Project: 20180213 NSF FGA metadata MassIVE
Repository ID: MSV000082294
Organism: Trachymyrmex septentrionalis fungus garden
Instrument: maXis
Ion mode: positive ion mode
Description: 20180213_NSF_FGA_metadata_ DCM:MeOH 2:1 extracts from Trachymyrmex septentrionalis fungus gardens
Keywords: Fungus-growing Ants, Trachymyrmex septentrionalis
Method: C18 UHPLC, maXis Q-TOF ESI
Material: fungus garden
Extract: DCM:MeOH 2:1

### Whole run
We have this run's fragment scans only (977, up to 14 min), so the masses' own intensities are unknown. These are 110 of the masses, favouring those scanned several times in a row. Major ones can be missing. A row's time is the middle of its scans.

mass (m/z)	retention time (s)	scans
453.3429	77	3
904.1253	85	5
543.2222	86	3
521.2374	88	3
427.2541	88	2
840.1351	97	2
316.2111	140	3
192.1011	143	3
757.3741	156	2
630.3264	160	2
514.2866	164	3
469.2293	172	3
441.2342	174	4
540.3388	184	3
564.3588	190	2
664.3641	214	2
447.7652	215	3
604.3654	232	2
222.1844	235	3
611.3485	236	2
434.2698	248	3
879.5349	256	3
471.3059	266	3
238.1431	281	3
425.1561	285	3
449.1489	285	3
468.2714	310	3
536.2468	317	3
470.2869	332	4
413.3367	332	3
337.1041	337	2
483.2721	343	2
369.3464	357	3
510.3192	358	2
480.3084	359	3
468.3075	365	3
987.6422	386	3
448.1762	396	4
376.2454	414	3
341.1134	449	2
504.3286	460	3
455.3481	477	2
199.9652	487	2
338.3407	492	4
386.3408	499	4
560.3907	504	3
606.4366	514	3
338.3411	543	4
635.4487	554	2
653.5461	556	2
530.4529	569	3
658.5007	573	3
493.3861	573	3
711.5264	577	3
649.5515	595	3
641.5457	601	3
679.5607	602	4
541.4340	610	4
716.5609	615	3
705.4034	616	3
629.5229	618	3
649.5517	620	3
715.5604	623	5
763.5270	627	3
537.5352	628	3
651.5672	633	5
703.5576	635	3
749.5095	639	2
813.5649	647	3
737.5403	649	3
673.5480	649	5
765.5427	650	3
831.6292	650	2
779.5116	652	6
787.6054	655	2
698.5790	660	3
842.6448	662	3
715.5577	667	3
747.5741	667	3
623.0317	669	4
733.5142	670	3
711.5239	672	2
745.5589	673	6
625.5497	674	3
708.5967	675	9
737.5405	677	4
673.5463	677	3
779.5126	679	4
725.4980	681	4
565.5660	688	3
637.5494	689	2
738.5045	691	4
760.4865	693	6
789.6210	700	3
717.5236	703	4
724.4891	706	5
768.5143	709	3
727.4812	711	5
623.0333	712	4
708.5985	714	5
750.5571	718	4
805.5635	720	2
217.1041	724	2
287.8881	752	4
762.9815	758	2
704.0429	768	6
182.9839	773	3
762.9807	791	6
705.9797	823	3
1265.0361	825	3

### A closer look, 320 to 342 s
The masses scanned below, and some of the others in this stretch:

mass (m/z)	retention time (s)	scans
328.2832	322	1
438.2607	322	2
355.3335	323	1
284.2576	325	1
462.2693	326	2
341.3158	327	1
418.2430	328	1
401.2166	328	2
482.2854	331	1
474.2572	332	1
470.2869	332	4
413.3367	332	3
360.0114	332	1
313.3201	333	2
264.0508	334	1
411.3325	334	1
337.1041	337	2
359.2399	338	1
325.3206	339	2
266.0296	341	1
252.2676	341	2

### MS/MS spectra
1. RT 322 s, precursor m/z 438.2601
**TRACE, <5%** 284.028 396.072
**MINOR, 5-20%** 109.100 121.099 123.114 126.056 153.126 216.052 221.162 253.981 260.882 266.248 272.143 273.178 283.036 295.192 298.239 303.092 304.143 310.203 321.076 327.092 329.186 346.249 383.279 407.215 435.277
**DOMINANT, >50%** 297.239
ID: Level 3: LPE 15:1 | C20H40NO7P | [M+H]+. The chain is known only by its carbons and double bonds.
Peak assignments:
- 153.126 = C10H17O+
- 266.248 = C17H32NO+ (C3H9O6P lost)
- 295.192 = C17H27O4+
- 310.203 = C17H28NO4+
- 329.186 = C17H30O4P+
- 346.249 = C18H37NO3P+ (C2H4O4 lost)
- 407.215 = C19H36O7P+ (CH5N lost)

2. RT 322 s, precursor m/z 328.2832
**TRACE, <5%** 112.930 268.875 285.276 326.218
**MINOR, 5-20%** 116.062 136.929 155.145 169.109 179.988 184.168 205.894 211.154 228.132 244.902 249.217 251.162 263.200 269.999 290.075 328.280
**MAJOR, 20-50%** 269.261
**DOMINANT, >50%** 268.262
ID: Best ion formula, uncertain: C19H38NO3+.
Peak assignments:
- 184.168 = C11H22NO+ (C8H16O2 lost)
- 268.262 = C17H34NO+ (C2H4O2 lost)
- 285.276 = C18H37O2+ (HNCO lost)
- 328.280 = C19H38NO3+ precursor

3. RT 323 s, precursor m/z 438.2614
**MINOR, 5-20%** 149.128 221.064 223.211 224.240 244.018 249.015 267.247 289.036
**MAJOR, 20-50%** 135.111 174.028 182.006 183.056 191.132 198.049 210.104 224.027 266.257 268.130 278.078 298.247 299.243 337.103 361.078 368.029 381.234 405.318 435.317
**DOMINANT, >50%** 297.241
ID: Level 3: LPE 15:1 | C20H40NO7P | [M+H]+. Double-bond position and branching are not determined.
Peak assignments:
- 268.130 = C10H23NO5P+ (C10H18O2 lost)
- 297.241 = C18H33O3+ (C2H8NO4P lost)

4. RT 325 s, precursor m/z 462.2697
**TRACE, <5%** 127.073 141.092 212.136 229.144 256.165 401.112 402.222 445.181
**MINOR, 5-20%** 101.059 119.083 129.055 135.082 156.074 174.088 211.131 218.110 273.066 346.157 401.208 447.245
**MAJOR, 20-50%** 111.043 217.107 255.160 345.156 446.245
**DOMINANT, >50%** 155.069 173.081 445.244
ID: Best ion formula, uncertain: C22H40NO9+.
Peak assignments:
- 101.059 = C5H9O2+
- 111.043 = C6H7O2+
- 129.055 = C6H9O3+
- 135.082 = C9H11O+
- 155.069 = C8H11O3+
- 173.081 = C8H13O4+
- 211.131 = C12H19O3+
- 217.107 = C10H17O5+
- 255.160 = C14H23O4+
- 445.244 = C22H37O9+ (NH3 lost)

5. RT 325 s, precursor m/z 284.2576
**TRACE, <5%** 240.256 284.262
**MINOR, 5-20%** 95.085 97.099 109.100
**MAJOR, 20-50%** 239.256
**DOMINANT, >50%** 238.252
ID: Best ion formula, uncertain: C17H34NO2+. A better scan would help confirm this.
Peak assignments:
- 95.085 = C7H11+ (C10H23NO2 lost)
- 109.100 = C8H13+ (C9H21NO2 lost)
- 238.252 = C16H32N+ (CH2O2 lost)

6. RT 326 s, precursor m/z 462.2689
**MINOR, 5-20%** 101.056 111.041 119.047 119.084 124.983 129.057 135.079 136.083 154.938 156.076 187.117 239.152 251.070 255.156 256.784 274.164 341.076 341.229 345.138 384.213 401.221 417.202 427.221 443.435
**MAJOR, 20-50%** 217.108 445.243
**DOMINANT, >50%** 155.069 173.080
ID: Best ion formula, uncertain: C22H40NO9+.
Peak assignments:
- 119.084 = C9H11+
- 135.079 = C9H11O+
- 155.069 = C8H11O3+
- 173.080 = C8H13O4+
- 217.108 = C10H17O5+
- 251.070 = C16H11O3+
- 274.164 = C13H24NO5+ (C9H16O4 lost)
- 341.229 = C19H33O5+ (C3H7NO4 lost)
- 445.243 = C22H37O9+ (NH3 lost)

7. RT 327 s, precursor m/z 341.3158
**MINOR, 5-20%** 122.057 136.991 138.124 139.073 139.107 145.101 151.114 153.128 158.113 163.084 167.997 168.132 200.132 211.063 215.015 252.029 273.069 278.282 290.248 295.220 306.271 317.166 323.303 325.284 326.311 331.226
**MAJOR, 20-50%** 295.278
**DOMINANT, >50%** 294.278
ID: Composition C20H41N2O2+; not identified further.
Peak assignments:
- 145.101 = C11H13+
- 153.128 = C10H17O+ (C10H24N2O lost)
- 278.282 = C19H36N+ (CH5NO2 lost)
- 294.278 = C19H36NO+ (CH5NO lost)
- 323.303 = C20H39N2O+ (H2O lost)
- 325.284 = C19H37N2O2+ (CH4 lost)

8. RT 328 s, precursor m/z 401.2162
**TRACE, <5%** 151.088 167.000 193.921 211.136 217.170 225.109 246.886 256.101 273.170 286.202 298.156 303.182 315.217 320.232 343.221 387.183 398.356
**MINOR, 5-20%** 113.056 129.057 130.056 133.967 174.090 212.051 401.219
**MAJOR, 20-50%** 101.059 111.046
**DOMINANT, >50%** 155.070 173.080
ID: Best ion formula, uncertain: C20H33O8+.
Peak assignments:
- 101.059 = C5H9O2+
- 155.070 = C8H11O3+
- 173.080 = C8H13O4+
- 273.170 = C14H25O5+ (C6H8O3 lost)
- 315.217 = C17H31O5+ (C3H2O3 lost)
- 401.219 = C20H33O8+ precursor

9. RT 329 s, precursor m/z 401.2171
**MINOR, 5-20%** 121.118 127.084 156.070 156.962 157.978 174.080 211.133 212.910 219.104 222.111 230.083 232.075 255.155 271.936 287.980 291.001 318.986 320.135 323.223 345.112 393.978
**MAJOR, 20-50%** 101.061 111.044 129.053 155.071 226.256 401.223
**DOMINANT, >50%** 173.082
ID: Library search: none. No confident formula. By mass alone: 101.061 C5H9O2+.

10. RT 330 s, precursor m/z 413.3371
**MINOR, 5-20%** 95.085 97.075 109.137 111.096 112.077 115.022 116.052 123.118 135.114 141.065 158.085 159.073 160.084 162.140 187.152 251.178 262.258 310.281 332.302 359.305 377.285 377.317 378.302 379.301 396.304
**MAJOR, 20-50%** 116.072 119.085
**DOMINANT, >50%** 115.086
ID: Ion C23H45N2O4+, likely [M+H]+ of C23H44N2O4; structure open. Class: Carboxylic acids and derivatives.
Chance of each structure for C23H44N2O4 [M+H]+:
- 2,5-bis(nonanoylamino)pentanoic acid, CCCCCCCCC(=O)NCCCC(NC(=O)CCCCCCCC)C(=O)O: 14%
- CCCCCCCC(=O)CCCCCCCCCC(=O)NC(CCCN)C(=O)O (in silico): 5%
- CCCCCCCCCC(=O)CCCCCCCC(=O)NC(CCCN)C(=O)O (in silico): 5%
- other: 76%
Peak assignments:
- 95.085 = C7H11+
- 97.075 = C5H9N2+
- 115.086 = C5H11N2O+
- 116.072 = C5H10NO2+
- 119.085 = C9H11+
- 123.118 = C9H15+
- 141.065 = C6H9N2O2+
- 359.305 = C23H39N2O+ (3 H2O lost)
- 377.317 = C23H41N2O2+ (2 H2O lost)
- 378.302 = C23H40NO3+ (H2O + NH3 lost)

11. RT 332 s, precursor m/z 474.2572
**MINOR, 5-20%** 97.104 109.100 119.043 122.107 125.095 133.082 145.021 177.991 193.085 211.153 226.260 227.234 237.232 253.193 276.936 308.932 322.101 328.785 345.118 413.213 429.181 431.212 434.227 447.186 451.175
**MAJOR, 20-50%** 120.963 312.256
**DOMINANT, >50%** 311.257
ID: A weak lead: LPE 16:1, C21H42NO7P, [M+Na]+.
Peak assignments:
- 109.100 = C8H13+
- 125.095 = C8H13O+
- 177.991 = C4H5NO5P+
- 193.085 = C11H13O3+
- 322.101 = C10H22NNaO7P+ (C11H20 lost)
- 431.212 = C19H37NaO7P+ (C2H5N lost)

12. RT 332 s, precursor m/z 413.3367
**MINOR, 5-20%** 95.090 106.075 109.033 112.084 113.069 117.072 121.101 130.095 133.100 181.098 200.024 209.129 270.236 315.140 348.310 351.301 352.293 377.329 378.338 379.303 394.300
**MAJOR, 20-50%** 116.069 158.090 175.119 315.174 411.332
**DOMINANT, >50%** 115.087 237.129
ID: Ion C23H45N2O4+, likely [M+H]+ of C23H44N2O4; structure open. Some main peaks are unassigned, so the spectrum may be mixed.

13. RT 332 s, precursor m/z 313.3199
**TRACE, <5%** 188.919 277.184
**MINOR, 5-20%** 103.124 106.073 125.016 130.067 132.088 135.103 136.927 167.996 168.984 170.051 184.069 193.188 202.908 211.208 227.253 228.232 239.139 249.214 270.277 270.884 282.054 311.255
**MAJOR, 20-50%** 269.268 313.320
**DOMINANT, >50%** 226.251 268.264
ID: Best ion formula, uncertain: C19H41N2O+.
Peak assignments:
- 103.124 = C5H15N2+
- 226.251 = C15H32N+ (C4H9NO lost)
- 228.232 = C14H30NO+ (C5H11N lost)
- 268.264 = C17H34NO+ (C2H7N lost)
- 270.277 = C17H36NO+ (C2H5N lost)
- 313.320 = C19H41N2O+ precursor

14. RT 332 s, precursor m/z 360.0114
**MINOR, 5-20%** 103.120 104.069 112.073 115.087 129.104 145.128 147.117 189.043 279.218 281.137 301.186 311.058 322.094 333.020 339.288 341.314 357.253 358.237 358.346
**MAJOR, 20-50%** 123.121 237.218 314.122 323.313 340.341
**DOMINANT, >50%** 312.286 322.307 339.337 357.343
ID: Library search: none. No confident formula. By mass alone: 147.117 C11H15+, 115.087 C5H11N2O+.

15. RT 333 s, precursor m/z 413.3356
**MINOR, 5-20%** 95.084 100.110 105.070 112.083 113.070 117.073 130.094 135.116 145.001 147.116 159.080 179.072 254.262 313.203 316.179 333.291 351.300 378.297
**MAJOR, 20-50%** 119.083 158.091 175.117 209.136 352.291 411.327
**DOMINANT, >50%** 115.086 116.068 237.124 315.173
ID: Best ion formula, uncertain: C23H45N2O4+. A better scan would help confirm this. Some main peaks are unassigned, so the spectrum may be mixed.

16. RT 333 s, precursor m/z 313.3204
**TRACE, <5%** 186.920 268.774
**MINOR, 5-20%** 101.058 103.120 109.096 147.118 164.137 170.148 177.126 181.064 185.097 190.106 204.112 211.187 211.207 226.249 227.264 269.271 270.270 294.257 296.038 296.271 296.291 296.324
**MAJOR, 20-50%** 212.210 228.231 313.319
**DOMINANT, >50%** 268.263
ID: Ion C19H41N2O+, likely [M+H]+ of C19H40N2O; structure open.
Peak assignments:
- 147.118 = C11H15+
- 211.207 = C14H27O+ (C5H14N2 lost)
- 228.231 = C14H30NO+ (C5H11N lost)
- 268.263 = C17H34NO+ (C2H7N lost)
- 313.319 = C19H41N2O+ precursor

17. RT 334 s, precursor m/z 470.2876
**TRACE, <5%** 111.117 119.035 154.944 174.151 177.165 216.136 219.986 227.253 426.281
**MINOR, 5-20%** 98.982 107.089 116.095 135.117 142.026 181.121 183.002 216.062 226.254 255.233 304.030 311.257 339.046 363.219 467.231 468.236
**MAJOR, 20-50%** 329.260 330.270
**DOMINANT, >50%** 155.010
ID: A weak lead: LPA 18:1;O, C21H41O8P, [M+NH4]+.
Peak assignments:
- 111.117 = C8H15+
- 119.035 = C4H7O4+
- 135.117 = C10H15+
- 155.010 = C3H8O5P+
- 181.121 = C11H17O2+
- 216.062 = C5H15NO6P+
- 216.136 = C14H18NO+
- 226.254 = C15H32N+
- 255.233 = C16H31O2+
- 311.257 = C19H35O3+

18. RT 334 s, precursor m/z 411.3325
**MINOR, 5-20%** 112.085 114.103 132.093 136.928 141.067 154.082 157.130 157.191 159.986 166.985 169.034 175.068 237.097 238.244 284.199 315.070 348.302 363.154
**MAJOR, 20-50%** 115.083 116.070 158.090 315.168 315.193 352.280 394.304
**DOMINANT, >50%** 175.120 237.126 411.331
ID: Composition C22H43N4O3+; not identified further.

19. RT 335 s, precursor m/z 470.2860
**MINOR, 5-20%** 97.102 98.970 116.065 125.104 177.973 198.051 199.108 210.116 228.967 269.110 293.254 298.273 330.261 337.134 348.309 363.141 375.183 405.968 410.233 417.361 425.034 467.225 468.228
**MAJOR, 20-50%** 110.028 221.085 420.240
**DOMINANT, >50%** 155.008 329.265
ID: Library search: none. No confident formula. Mass differences fit C2H8NO4P to 329.265. By mass alone: 97.102 C7H13+.

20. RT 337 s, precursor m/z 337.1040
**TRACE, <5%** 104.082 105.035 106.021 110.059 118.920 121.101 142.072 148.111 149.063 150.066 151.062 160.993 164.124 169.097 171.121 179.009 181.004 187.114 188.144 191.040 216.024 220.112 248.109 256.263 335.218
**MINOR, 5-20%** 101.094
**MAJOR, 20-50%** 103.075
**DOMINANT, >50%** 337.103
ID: [M+Na]+ of C18H18O5, probably Diethylene glycol dibenzoate, O=C(OCCOCCOC(=O)c1ccccc1)c1ccccc1. Class: Benzene and substituted derivatives. Another ion of the same compound would help confirm this.
Peak assignments:
- 103.075 = C5H11O2+
- 121.101 = C9H13+
- 337.103 = C18H18NaO5+ precursor

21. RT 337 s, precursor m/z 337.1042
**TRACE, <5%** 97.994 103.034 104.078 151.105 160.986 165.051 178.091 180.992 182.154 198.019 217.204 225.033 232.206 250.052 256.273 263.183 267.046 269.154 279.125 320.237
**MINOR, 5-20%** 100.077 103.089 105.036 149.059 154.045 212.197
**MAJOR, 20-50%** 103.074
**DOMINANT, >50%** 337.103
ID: Composition C18H18NaO5+; not identified further. Another ion of the same compound would help confirm this.

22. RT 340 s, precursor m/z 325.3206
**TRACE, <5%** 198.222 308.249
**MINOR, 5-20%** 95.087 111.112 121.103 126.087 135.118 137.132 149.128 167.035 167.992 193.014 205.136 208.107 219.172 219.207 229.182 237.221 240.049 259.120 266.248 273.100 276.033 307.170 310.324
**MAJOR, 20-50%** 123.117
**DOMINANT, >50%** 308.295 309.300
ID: A weak lead: FA 16:1 amide of putrescine, C20H40N2O, [M+H]+.
Peak assignments:
- 123.117 = C9H15+
- 137.132 = C10H17+ (C10H24N2O lost)
- 198.222 = C13H28N+ (C7H13NO lost)
- 237.221 = C16H29O+ (C4H12N2 lost)
- 266.248 = C17H32NO+ (C3H9N lost)
- 308.295 = C20H38NO+ (NH3 lost)

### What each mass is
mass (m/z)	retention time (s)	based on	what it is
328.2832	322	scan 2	tentatively C19H38NO3+
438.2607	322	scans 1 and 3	LPE 15:1, C20H40NO7P [M+H]+
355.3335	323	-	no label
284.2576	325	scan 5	tentatively C17H34NO2+
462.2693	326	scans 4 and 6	tentatively C22H40NO9+
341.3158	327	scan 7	C20H41N2O2+
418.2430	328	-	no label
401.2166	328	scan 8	tentatively C20H33O8+
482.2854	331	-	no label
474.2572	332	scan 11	tentatively LPE 16:1, C21H42NO7P [M+Na]+
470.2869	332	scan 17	tentatively LPA 18:1;O, C21H41O8P [M+NH4]+
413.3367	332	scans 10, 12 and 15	probably C23H44N2O4 [M+H]+
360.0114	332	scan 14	no label
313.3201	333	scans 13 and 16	probably C19H40N2O [M+H]+
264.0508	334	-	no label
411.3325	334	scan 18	probably C22H43N4O3+
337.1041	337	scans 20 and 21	likely Diethylene glycol dibenzoate, C18H18O5 [M+Na]+, usually a lab contaminant
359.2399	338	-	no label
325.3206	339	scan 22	tentatively FA 16:1 amide of putrescine, C20H40N2O [M+H]+
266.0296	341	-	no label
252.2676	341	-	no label